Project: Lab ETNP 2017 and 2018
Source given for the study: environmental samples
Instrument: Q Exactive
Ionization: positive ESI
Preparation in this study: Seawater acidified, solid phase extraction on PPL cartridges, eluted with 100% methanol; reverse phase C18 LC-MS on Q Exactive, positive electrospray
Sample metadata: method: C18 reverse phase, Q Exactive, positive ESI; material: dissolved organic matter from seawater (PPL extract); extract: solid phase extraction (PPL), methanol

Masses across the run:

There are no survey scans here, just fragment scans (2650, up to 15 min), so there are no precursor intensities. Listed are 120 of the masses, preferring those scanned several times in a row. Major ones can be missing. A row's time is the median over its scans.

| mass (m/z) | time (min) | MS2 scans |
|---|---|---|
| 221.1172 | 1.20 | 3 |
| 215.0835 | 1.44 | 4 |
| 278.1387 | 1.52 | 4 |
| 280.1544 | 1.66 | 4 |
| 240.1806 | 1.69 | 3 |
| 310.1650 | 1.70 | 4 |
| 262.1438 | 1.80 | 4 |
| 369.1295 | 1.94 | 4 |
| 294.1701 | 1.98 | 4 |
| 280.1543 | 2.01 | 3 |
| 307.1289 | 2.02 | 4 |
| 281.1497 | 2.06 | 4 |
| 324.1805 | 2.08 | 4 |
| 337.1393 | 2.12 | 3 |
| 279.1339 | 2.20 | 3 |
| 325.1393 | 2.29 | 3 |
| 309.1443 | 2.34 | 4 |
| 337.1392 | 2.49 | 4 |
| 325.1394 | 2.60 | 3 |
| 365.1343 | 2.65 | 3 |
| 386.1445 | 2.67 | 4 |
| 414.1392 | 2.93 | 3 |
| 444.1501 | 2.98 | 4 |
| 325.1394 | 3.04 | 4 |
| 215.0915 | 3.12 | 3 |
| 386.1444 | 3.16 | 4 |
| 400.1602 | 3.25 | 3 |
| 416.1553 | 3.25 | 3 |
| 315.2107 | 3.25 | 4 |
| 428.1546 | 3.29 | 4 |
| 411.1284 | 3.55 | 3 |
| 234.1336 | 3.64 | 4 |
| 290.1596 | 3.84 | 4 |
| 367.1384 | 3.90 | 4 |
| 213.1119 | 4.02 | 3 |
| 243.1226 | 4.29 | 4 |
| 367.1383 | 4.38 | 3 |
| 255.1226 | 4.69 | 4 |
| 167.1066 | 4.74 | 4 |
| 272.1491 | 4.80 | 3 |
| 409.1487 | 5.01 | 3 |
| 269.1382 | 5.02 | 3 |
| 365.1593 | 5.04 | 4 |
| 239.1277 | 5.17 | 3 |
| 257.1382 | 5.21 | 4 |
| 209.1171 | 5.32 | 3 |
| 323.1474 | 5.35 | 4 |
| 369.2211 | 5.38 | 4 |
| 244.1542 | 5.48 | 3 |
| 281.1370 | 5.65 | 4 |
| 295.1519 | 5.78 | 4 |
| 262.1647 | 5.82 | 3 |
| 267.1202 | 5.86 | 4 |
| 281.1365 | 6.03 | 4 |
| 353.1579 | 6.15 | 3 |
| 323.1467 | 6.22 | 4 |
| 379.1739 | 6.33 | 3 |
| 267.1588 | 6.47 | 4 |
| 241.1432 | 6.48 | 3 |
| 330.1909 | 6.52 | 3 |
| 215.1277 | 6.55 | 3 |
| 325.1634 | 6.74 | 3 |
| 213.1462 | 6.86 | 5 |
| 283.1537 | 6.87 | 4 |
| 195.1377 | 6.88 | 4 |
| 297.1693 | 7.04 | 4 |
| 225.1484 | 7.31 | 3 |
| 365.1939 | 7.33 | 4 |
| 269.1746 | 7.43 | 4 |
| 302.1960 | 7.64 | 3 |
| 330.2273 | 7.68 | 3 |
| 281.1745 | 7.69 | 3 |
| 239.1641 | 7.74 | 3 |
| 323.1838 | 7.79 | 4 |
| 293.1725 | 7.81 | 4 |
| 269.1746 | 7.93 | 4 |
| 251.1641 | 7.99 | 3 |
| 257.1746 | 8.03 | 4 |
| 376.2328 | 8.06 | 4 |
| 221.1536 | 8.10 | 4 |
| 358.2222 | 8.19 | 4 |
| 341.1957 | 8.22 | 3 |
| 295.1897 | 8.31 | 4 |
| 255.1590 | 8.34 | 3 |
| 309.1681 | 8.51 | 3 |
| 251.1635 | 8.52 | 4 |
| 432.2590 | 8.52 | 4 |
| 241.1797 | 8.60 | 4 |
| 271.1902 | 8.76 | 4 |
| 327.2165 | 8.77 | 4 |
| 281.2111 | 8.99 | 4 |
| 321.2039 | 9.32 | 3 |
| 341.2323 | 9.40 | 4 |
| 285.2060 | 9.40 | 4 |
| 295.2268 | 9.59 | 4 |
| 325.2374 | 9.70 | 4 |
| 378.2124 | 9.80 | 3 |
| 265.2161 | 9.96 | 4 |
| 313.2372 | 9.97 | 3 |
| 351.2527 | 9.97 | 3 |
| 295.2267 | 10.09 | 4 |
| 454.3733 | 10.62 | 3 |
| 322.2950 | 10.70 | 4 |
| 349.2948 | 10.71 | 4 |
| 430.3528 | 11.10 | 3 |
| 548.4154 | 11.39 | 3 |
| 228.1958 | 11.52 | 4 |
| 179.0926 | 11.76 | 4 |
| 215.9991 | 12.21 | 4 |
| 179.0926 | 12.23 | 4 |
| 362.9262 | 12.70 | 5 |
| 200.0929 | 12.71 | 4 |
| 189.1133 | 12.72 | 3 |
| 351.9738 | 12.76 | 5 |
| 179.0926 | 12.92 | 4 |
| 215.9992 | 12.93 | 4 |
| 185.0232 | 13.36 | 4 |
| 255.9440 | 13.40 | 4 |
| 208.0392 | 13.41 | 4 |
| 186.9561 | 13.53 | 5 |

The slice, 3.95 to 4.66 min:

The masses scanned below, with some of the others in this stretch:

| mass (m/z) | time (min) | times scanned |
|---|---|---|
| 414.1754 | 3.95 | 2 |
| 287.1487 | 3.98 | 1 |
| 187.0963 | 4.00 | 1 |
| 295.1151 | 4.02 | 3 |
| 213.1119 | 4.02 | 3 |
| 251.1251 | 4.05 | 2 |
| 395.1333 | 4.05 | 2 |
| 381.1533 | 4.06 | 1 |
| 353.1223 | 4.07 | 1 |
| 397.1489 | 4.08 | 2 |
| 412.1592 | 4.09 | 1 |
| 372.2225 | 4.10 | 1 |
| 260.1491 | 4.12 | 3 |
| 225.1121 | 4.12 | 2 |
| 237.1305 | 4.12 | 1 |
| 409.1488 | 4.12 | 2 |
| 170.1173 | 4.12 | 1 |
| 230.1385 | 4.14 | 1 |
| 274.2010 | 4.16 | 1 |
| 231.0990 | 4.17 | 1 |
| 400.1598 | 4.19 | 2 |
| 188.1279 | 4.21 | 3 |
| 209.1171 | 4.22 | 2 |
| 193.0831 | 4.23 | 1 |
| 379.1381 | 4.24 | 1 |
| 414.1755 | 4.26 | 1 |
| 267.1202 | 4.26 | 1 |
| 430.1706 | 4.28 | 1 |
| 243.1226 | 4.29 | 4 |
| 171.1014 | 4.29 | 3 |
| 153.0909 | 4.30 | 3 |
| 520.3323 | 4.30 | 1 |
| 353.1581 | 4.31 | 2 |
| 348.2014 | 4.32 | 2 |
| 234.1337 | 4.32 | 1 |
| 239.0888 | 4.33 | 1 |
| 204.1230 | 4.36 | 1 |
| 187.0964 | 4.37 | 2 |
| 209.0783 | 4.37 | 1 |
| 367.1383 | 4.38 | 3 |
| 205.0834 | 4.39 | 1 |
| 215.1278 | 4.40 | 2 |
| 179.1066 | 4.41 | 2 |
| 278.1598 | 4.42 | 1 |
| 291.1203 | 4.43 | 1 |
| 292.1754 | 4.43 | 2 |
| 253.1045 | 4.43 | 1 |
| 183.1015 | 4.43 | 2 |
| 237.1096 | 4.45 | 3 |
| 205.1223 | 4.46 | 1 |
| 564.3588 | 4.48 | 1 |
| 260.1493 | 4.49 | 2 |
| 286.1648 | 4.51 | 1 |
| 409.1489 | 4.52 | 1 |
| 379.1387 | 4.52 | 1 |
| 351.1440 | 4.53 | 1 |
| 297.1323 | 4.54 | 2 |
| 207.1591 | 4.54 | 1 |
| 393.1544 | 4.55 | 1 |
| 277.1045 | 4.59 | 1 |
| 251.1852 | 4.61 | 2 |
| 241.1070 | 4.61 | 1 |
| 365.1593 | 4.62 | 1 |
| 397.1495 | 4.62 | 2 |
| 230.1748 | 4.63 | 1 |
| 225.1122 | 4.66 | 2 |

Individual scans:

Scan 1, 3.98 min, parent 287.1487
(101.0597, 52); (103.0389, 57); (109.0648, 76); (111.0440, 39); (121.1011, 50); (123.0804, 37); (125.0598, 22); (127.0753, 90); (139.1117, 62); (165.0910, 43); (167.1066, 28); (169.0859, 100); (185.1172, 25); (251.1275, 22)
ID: The ion is C14H23O6+.
Assigned peaks:
251.1275 = C14H19O4+ (2 H2O lost)
185.1172 = C10H17O3+
169.0859 = C9H13O3+
167.1066 = C10H15O2+
165.0910 = C10H13O2+
139.1117 = C9H15O+
127.0753 = C7H11O2+
125.0598 = C7H9O2+
111.0440 = C6H7O2+
109.0648 = C7H9O+
103.0389 = C4H7O3+
101.0597 = C5H9O2+

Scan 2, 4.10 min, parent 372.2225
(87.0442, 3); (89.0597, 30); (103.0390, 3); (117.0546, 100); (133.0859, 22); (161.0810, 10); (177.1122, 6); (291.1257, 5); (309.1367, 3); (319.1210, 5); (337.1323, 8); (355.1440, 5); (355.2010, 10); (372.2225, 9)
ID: Tentatively COC(=O)COCCOCCOCCOCCOCCOCCO or a related isomer (C15H30O9, [M+NH4]+).
Ranked candidates for C15H30O9 [M+NH4]+:
COC(=O)COCCOCCOCCOCCOCCOCCO, p=17%
O=C(O)CCOCCOCCOCCOCCOCCOCCO, p=4%
something else, p=79%
Assigned peaks:
372.2225 = precursor
177.1122 = C8H17O4+
161.0810 = C7H13O4+
117.0546 = C5H9O3+
89.0597 = C4H9O2+

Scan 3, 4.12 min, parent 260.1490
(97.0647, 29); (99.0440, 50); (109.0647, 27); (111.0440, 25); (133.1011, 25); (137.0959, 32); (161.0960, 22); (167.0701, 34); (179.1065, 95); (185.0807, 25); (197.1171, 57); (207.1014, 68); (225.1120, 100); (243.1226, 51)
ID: Ion C12H22NO5+, likely [M+NH4]+ of C12H18O5; structure open.
Assigned peaks:
243.1226 = C12H19O5+ (NH3 lost)
225.1120 = C12H17O4+ (H2O + NH3 lost)
207.1014 = C12H15O3+ (2 H2O + NH3 lost)
197.1171 = C11H17O3+ (CH5NO2 lost)
185.0807 = C9H13O4+ (C3H9NO lost)
179.1065 = C11H15O2+
167.0701 = C9H11O3+
161.0960 = C11H13O+
111.0440 = C6H7O2+
109.0647 = C7H9O+
99.0440 = C5H7O2+
97.0647 = C6H9O+

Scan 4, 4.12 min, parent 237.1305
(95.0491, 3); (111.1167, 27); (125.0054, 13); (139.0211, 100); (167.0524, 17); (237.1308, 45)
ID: The ion is C14H21OS+.
Assigned peaks:
237.1308 = precursor
167.0524 = C9H11OS+ (C5H10 lost)
139.0211 = C7H7OS+ (C7H14 lost)
125.0054 = C6H5OS+
111.1167 = C8H15+

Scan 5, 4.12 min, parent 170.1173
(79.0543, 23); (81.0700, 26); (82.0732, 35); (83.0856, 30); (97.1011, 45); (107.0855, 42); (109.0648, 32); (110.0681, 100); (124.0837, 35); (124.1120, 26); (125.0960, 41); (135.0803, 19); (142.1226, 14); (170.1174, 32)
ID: The ion is C9H16NO2+.
Ranked candidates for C9H17NO3 [M+H-H2O]+:
9-amino-9-oxononanoic acid, NC(=O)CCCCCCCC(=O)O, p=10%
something else, p=90%
Assigned peaks:
170.1174 = precursor
142.1226 = C8H16NO+ (CO lost)
135.0803 = C9H11O+ (H2O + NH3 lost)
125.0960 = C8H13O+ (CH3NO lost)
124.1120 = C8H14N+ (CH2O2 lost)
109.0648 = C7H9O+ (C2H7NO lost)
107.0855 = C8H11+ (CH5NO2 lost)
97.1011 = C7H13+ (C2H3NO2 lost)
83.0856 = C6H11+ (C3H5NO2 lost)
81.0700 = C6H9+ (C3H7NO2 lost)
79.0543 = C6H7+ (C3H9NO2 lost)

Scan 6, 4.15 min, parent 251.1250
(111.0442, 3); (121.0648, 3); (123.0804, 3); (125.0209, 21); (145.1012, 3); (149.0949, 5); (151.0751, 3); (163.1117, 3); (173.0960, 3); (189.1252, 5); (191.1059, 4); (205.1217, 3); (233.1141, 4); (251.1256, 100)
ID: Ion C12H20NaO4+, likely [M+Na]+ of C12H20O4; structure open.
Assigned peaks:
251.1256 = precursor
233.1141 = C12H18NaO3+ (H2O lost)
191.1059 = C12H15O2+
189.1252 = C11H18NaO+ (CH2O3 lost)
173.0960 = C12H13O+
163.1117 = C11H15O+
151.0751 = C9H11O2+
145.1012 = C11H13+
125.0209 = C4H6NaO3+
121.0648 = C8H9O+
111.0442 = C6H7O2+

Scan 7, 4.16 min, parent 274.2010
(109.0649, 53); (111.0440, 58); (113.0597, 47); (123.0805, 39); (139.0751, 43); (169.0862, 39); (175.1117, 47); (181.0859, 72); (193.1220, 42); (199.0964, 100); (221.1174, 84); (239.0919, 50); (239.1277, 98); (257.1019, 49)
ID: The ion is C14H28NO4+.

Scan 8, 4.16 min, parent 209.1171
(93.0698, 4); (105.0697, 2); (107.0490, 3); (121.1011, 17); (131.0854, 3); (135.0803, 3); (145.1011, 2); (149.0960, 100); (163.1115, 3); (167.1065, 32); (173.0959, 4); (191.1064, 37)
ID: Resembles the [M+H-H2O]+ spectrum of 3-hydroxy-4,6-nonadienoic acid (CCC=CC=CC(O)CC(=O)O, m/z 153.0910); the precursor differs by +C3H4O. That gives C12H17O3+. The formula is firmer than the structure.
Assigned peaks:
191.1064 = C12H15O2+ (H2O lost)
173.0959 = C12H13O+ (2 H2O lost)
167.1065 = C10H15O2+ (C2H2O lost)
163.1115 = C11H15O+ (CH2O2 lost)
149.0960 = C10H13O+ (C2H4O2 lost)
135.0803 = C9H11O+ (C3H6O2 lost)
107.0490 = C7H7O+
105.0697 = C8H9+
93.0698 = C7H9+

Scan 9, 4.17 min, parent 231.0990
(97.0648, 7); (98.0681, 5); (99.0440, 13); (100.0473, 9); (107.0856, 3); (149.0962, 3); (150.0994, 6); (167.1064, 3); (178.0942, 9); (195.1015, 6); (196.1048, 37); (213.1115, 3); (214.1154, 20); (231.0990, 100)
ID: The ion is C12H16NaO3+. This ion alone may not settle the call.

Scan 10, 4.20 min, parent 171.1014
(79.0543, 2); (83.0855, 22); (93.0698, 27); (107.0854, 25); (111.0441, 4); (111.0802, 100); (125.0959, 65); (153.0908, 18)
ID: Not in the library, but it fragments like 3-phenyllactic acid (O=C(O)C(O)Cc1ccccc1) offset by +4.0313 = +H4. Formula C9H14O3, [M+H]+. Likely change: four more hydrogens. The formula is firmer than the structure.
Assigned peaks:
153.0908 = C9H13O2+ (H2O lost)
125.0959 = C8H13O+ (CH2O2 lost)
111.0802 = C7H11O+ (C2H4O2 lost)
107.0854 = C8H11+ (CH2O2 + H2O lost)
93.0698 = C7H9+ (C2H6O3 lost)
83.0855 = C6H11+ (C3H4O3 lost)
79.0543 = C6H7+ (C3H8O3 lost)

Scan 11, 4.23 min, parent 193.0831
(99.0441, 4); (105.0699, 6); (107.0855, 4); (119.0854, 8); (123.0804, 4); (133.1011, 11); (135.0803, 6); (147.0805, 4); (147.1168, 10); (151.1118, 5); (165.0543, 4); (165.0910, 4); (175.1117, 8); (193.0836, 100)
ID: Appears at about the same time as scan 10, and together they fit one molecule, C9H14O3, as [M+H]+ there and [M+Na]+ here. The ion is then C9H14NaO3+.
Assigned peaks:
193.0836 = precursor
135.0803 = C9H11O+
119.0854 = C9H11+
107.0855 = C8H11+ (CH3NaO3 lost)
105.0699 = C8H9+
99.0441 = C5H7O2+ (C4H7NaO lost)

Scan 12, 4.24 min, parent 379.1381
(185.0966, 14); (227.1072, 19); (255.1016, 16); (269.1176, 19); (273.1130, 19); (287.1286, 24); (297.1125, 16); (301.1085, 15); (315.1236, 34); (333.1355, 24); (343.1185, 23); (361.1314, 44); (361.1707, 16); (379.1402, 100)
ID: The ion is C19H23O8+.
Assigned peaks:
379.1402 = precursor
343.1185 = C19H19O6+ (2 H2O lost)
315.1236 = C18H19O5+ (CH2O2 + H2O lost)
297.1125 = C18H17O4+
287.1286 = C17H19O4+ (C2H4O4 lost)
273.1130 = C16H17O4+
269.1176 = C17H17O3+
255.1016 = C16H15O3+
227.1072 = C15H15O2+
185.0966 = C13H13O+

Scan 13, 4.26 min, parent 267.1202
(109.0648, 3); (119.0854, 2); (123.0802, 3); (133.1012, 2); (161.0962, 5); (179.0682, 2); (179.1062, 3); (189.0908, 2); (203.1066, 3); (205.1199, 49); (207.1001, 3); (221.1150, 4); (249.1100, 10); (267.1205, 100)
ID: Ion formula probably C12H20NaO5+.
Assigned peaks:
267.1205 = precursor
249.1100 = C12H18NaO4+ (H2O lost)
221.1150 = C11H18NaO3+ (CH2O2 lost)
207.1001 = C10H16NaO3+ (C2H4O2 lost)
205.1199 = C11H18NaO2+ (CH2O3 lost)
189.0908 = C12H13O2+
179.1062 = C11H15O2+
179.0682 = C8H12NaO3+ (C4H8O2 lost)
161.0962 = C11H13O+
119.0854 = C9H11+
109.0648 = C7H9O+

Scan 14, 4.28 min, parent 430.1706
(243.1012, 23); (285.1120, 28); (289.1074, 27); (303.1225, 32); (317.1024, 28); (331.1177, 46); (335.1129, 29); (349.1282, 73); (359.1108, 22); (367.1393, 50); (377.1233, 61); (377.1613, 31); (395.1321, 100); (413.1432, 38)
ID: Ion C19H28NO10+, likely [M+NH4]+ of C19H24O10; structure open.
Assigned peaks:
413.1432 = C19H25O10+ (NH3 lost)
377.1233 = C19H21O8+ (2 H2O + NH3 lost)
367.1393 = C18H23O8+ (CH5NO2 lost)
349.1282 = C18H21O7+
335.1129 = C17H19O7+
331.1177 = C18H19O6+
317.1024 = C17H17O6+
303.1225 = C17H19O5+
289.1074 = C16H17O5+
285.1120 = C17H17O4+

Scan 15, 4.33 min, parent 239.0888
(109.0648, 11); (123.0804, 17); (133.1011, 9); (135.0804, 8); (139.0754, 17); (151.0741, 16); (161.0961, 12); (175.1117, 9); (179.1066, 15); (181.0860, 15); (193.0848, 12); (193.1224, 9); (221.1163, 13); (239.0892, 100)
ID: Ion C10H16NaO5+, likely [M+Na]+ of C10H16O5; structure open.
Assigned peaks:
239.0892 = precursor
181.0860 = C10H13O3+
139.0754 = C8H11O2+
135.0804 = C9H11O+
109.0648 = C7H9O+

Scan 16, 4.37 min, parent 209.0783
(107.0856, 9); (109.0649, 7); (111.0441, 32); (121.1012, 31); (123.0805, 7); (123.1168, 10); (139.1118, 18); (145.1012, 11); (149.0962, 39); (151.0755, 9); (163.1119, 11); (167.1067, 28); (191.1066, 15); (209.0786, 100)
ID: Ion formula probably C9H14NaO4+.

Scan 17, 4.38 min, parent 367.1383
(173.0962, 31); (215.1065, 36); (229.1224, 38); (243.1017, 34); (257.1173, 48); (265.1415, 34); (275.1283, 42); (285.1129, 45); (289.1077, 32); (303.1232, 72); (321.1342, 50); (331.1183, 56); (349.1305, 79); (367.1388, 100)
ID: Ion C18H23O8+, likely [M+H]+ of C18H22O8; structure open.
Assigned peaks:
367.1388 = precursor
331.1183 = C18H19O6+ (2 H2O lost)
303.1232 = C17H19O5+ (CH2O2 + H2O lost)
289.1077 = C16H17O5+ (C2H6O3 lost)
285.1129 = C17H17O4+
275.1283 = C16H19O4+ (C2H4O4 lost)
257.1173 = C16H17O3+
243.1017 = C15H15O3+
229.1224 = C15H17O2+
215.1065 = C14H15O2+
173.0962 = C12H13O+

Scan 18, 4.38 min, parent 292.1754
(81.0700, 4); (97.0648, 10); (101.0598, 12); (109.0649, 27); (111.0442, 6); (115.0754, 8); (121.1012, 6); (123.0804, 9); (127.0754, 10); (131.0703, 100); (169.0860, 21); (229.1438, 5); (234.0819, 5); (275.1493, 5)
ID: Ion C13H26NO6+, likely [M+NH4]+ of C13H22O6; structure open.
Assigned peaks:
275.1493 = C13H23O6+ (NH3 lost)
229.1438 = C12H21O4+ (CH5NO2 lost)
131.0703 = C6H11O3+
127.0754 = C7H11O2+
115.0754 = C6H11O2+
111.0442 = C6H7O2+
109.0649 = C7H9O+
101.0598 = C5H9O2+
97.0648 = C6H9O+
81.0700 = C6H9+

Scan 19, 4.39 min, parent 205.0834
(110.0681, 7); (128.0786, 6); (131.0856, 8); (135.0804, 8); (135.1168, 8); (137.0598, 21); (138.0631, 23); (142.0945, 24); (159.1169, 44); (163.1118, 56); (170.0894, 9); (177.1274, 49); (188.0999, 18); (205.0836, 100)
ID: The ion is C10H14NaO3+. This ion alone may not settle the call. Some main peaks are unassigned, so the spectrum may be mixed.

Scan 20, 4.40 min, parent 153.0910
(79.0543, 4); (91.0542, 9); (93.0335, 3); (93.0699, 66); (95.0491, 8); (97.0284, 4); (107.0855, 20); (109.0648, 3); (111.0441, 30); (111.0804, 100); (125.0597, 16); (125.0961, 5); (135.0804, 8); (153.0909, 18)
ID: Elutes with scan 10, and the two masses fit one molecule, C9H14O3, as [M+H]+ there and [M+H-H2O]+ here. The ion is then C9H13O2+.
Assigned peaks:
153.0909 = precursor
135.0804 = C9H11O+ (H2O lost)
125.0961 = C8H13O+ (CO lost)
125.0597 = C7H9O2+ (C2H4 lost)
111.0804 = C7H11O+ (C2H2O lost)
111.0441 = C6H7O2+ (C3H6 lost)
107.0855 = C8H11+ (CH2O2 lost)
97.0284 = C5H5O2+ (C4H8 lost)
95.0491 = C6H7O+ (C3H6O lost)
93.0699 = C7H9+ (C2H4O2 lost)
91.0542 = C7H7+ (C2H6O2 lost)

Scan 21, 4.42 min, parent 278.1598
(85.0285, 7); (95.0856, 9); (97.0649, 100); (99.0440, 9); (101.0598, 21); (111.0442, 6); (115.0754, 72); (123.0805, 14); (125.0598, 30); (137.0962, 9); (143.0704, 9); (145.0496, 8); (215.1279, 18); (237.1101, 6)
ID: The ion is C12H24NO6+.
Assigned peaks:
215.1279 = C11H19O4+ (CH5NO2 lost)
145.0496 = C6H9O4+
143.0704 = C7H11O3+
125.0598 = C7H9O2+
115.0754 = C6H11O2+
111.0442 = C6H7O2+
101.0598 = C5H9O2+
99.0440 = C5H7O2+
97.0649 = C6H9O+
95.0856 = C7H11+
85.0285 = C4H5O2+

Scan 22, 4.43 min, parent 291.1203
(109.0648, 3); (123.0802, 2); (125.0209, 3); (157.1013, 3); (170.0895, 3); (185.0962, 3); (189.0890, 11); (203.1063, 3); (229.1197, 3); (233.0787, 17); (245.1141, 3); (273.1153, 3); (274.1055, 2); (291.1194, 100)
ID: The ion is C14H20NaO5+.
Assigned peaks:
291.1194 = precursor
245.1141 = C13H18NaO3+ (CH2O2 lost)
233.0787 = C11H14NaO4+ (C3H6O lost)
229.1197 = C13H18NaO2+ (CH2O3 lost)
203.1063 = C13H15O2+
189.0890 = C10H14NaO2+
185.0962 = C13H13O+
157.1013 = C12H13+
125.0209 = C4H6NaO3+
109.0648 = C7H9O+

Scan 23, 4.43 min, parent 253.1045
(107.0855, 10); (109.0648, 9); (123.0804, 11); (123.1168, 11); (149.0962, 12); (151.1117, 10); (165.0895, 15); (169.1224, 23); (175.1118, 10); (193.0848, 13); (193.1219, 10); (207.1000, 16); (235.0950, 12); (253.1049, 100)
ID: Ion formula probably C11H18NaO5+.
Assigned peaks:
253.1049 = precursor
235.0950 = C11H16NaO4+ (H2O lost)
207.1000 = C10H16NaO3+ (CH2O2 lost)
169.1224 = C10H17O2+ (CHNaO3 lost)
165.0895 = C8H14NaO2+ (C3H4O3 lost)
151.1117 = C10H15O+
149.0962 = C10H13O+
109.0648 = C7H9O+
107.0855 = C8H11+

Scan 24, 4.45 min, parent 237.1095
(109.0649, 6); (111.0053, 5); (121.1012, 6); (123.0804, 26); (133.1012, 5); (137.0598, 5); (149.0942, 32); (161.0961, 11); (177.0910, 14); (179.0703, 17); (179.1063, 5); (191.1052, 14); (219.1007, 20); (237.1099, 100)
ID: Ion formula probably C11H18NaO4+.
Assigned peaks:
237.1099 = precursor
179.1063 = C11H15O2+
177.0910 = C11H13O2+
161.0961 = C11H13O+
149.0942 = C8H14NaO+ (C3H4O3 lost)
137.0598 = C8H9O2+
111.0053 = C3H4NaO3+
109.0649 = C7H9O+

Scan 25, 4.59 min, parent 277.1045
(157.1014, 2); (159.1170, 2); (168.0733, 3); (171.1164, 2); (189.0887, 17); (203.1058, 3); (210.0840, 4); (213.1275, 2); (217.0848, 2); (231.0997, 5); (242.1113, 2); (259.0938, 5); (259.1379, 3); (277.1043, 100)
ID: Ion C13H18NaO5+, likely [M+Na]+ of C13H18O5; structure open.
Assigned peaks:
277.1043 = precursor
259.0938 = C13H16NaO4+ (H2O lost)
231.0997 = C12H16NaO3+ (CH2O2 lost)
203.1058 = C13H15O2+
189.0887 = C10H14NaO2+ (C3H4O3 lost)
159.1170 = C12H15+
157.1014 = C12H13+

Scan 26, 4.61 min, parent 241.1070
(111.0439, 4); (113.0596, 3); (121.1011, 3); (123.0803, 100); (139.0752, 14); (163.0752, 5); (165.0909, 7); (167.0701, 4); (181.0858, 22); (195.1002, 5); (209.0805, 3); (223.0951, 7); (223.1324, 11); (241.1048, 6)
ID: Ion C12H17O5+, likely [M+H]+ of C12H16O5; structure open.
Assigned peaks:
241.1048 = precursor
181.0858 = C10H13O3+ (C2H4O2 lost)
165.0909 = C10H13O2+ (C2H4O3 lost)
163.0752 = C10H11O2+ (C2H6O3 lost)
139.0752 = C8H11O2+

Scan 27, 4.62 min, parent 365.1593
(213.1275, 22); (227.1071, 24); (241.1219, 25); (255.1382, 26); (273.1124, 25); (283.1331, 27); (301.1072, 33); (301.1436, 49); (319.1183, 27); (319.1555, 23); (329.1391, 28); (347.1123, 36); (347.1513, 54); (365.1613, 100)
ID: Ion C19H25O7+, likely [M+H]+ of C19H24O7; structure open.
Assigned peaks:
365.1613 = precursor
329.1391 = C19H21O5+ (2 H2O lost)
319.1183 = C17H19O6+ (C2H6O lost)
301.1436 = C18H21O4+ (CH2O2 + H2O lost)
301.1072 = C17H17O5+
283.1331 = C18H19O3+
273.1124 = C16H17O4+ (C3H8O3 lost)
255.1382 = C17H19O2+
241.1219 = C16H17O2+
227.1071 = C15H15O2+
213.1275 = C15H17O+

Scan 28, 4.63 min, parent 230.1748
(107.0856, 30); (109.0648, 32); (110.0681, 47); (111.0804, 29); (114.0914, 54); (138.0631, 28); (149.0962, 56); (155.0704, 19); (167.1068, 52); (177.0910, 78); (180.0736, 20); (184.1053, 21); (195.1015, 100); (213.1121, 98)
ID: The ion is C12H24NO3+.

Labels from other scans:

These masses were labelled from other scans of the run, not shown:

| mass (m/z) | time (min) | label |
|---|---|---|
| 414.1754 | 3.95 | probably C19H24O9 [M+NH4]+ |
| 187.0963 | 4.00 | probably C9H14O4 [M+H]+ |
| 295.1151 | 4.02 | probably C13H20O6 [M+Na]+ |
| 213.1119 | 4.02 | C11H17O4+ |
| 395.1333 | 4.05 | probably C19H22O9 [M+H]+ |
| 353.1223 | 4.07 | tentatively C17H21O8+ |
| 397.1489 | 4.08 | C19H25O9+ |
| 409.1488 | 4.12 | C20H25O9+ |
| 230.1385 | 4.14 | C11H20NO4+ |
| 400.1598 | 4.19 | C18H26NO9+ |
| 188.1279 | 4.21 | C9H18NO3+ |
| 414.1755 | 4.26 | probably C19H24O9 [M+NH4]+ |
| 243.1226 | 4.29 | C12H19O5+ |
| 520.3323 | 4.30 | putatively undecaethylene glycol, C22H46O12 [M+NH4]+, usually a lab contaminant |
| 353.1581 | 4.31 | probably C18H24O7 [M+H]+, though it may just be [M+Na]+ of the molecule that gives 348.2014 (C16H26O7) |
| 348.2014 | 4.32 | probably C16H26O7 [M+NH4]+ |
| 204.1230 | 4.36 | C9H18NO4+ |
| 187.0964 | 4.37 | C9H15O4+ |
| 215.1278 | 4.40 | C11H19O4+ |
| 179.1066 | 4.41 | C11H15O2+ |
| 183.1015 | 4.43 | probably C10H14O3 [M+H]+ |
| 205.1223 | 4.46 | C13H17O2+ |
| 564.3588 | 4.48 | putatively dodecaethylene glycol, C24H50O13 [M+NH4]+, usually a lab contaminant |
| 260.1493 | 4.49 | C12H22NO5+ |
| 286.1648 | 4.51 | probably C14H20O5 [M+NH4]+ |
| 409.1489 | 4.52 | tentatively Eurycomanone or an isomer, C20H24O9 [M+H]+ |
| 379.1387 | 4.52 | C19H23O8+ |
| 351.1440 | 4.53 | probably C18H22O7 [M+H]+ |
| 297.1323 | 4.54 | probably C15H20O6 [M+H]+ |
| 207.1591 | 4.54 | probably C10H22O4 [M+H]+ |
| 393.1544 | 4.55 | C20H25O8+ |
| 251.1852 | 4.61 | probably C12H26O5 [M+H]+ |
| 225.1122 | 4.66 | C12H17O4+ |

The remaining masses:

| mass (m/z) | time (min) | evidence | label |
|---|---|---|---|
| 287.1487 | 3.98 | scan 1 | C14H23O6+ |
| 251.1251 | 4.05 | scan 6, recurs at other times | probably C12H20O4 [M+Na]+ (perhaps background, or a peak's tail) |
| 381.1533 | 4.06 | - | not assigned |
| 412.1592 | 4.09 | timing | probably [M+NH4]+ of the molecule that gives 395.1333 (C19H22O9) |
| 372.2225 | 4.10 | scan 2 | tentatively COC(=O)COCCOCCOCCOCCOCCOCCO or an isomer, C15H30O9 [M+NH4]+, usually a lab contaminant |
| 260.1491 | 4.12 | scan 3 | probably C12H18O5 [M+NH4]+ |
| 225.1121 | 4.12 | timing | probably [M+H-H2O]+ of the molecule that gives 260.1491 (C12H18O5) |
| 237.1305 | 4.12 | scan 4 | C14H21OS+ |
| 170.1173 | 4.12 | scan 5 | C9H16NO2+ |
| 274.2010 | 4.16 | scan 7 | probably C14H28NO4+ |
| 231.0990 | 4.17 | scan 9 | probably C12H16NaO3+ |
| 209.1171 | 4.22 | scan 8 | C12H17O3+ |
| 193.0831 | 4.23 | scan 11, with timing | probably [M+Na]+ of the molecule that gives 171.1014 (C9H14O3) |
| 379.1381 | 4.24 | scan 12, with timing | probably [M+H-H2O]+ of the molecule that gives 414.1755 (C19H24O9) |
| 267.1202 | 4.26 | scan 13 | tentatively C12H20NaO5+ |
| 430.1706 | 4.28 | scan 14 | probably C19H24O10 [M+NH4]+ |
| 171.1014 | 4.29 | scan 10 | probably C9H14O3 [M+H]+ |
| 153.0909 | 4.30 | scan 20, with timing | probably [M+H-H2O]+ of the molecule that gives 171.1014 (C9H14O3) |
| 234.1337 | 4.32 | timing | probably [M+NH4]+ of the molecule that gives 239.0888 (C10H16O5) |
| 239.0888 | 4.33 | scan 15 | probably C10H16O5 [M+Na]+ |
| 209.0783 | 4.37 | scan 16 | tentatively C9H14NaO4+ |
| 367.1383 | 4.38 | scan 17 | probably C18H22O8 [M+H]+ |
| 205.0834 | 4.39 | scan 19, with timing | probably [M+Na]+ of the molecule that gives 183.1015 (C10H14O3) |
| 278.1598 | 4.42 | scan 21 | C12H24NO6+ |
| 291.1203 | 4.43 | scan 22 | C14H20NaO5+ |
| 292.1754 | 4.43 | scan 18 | probably C13H22O6 [M+NH4]+ |
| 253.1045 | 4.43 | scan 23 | tentatively C11H18NaO5+ |
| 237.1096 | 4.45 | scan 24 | tentatively C11H18NaO4+ |
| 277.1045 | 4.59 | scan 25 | probably C13H18O5 [M+Na]+ |
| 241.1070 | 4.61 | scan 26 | probably C12H16O5 [M+H]+ |
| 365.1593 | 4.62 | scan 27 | probably C19H24O7 [M+H]+ |
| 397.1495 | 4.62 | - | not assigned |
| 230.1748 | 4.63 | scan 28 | probably C12H24NO3+ |

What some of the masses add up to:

- At 4.05 min, 2 masses probably come from one molecule, C19H22O9: 395.1333 [M+H]+ and 412.1592 [M+NH4]+.
- At 4.12 min, 2 masses probably come from one molecule, C12H18O5: 260.1491 [M+NH4]+ and 225.1121 [M+H-H2O]+.
- At 4.26 min, 2 masses probably come from one molecule, C19H24O9: 414.1755 [M+NH4]+ and 379.1381 [M+H-H2O]+.
- At 4.29 min, 3 masses probably come from one molecule, C9H14O3: 171.1014 [M+H]+, 193.0831 [M+Na]+ and 153.0909 [M+H-H2O]+.
- At 4.33 min, 2 masses probably come from one molecule, C10H16O5: 239.0888 [M+Na]+ and 234.1337 [M+NH4]+.
- At 4.43 min, 2 masses probably come from one molecule, C10H14O3: 183.1015 [M+H]+ and 205.0834 [M+Na]+.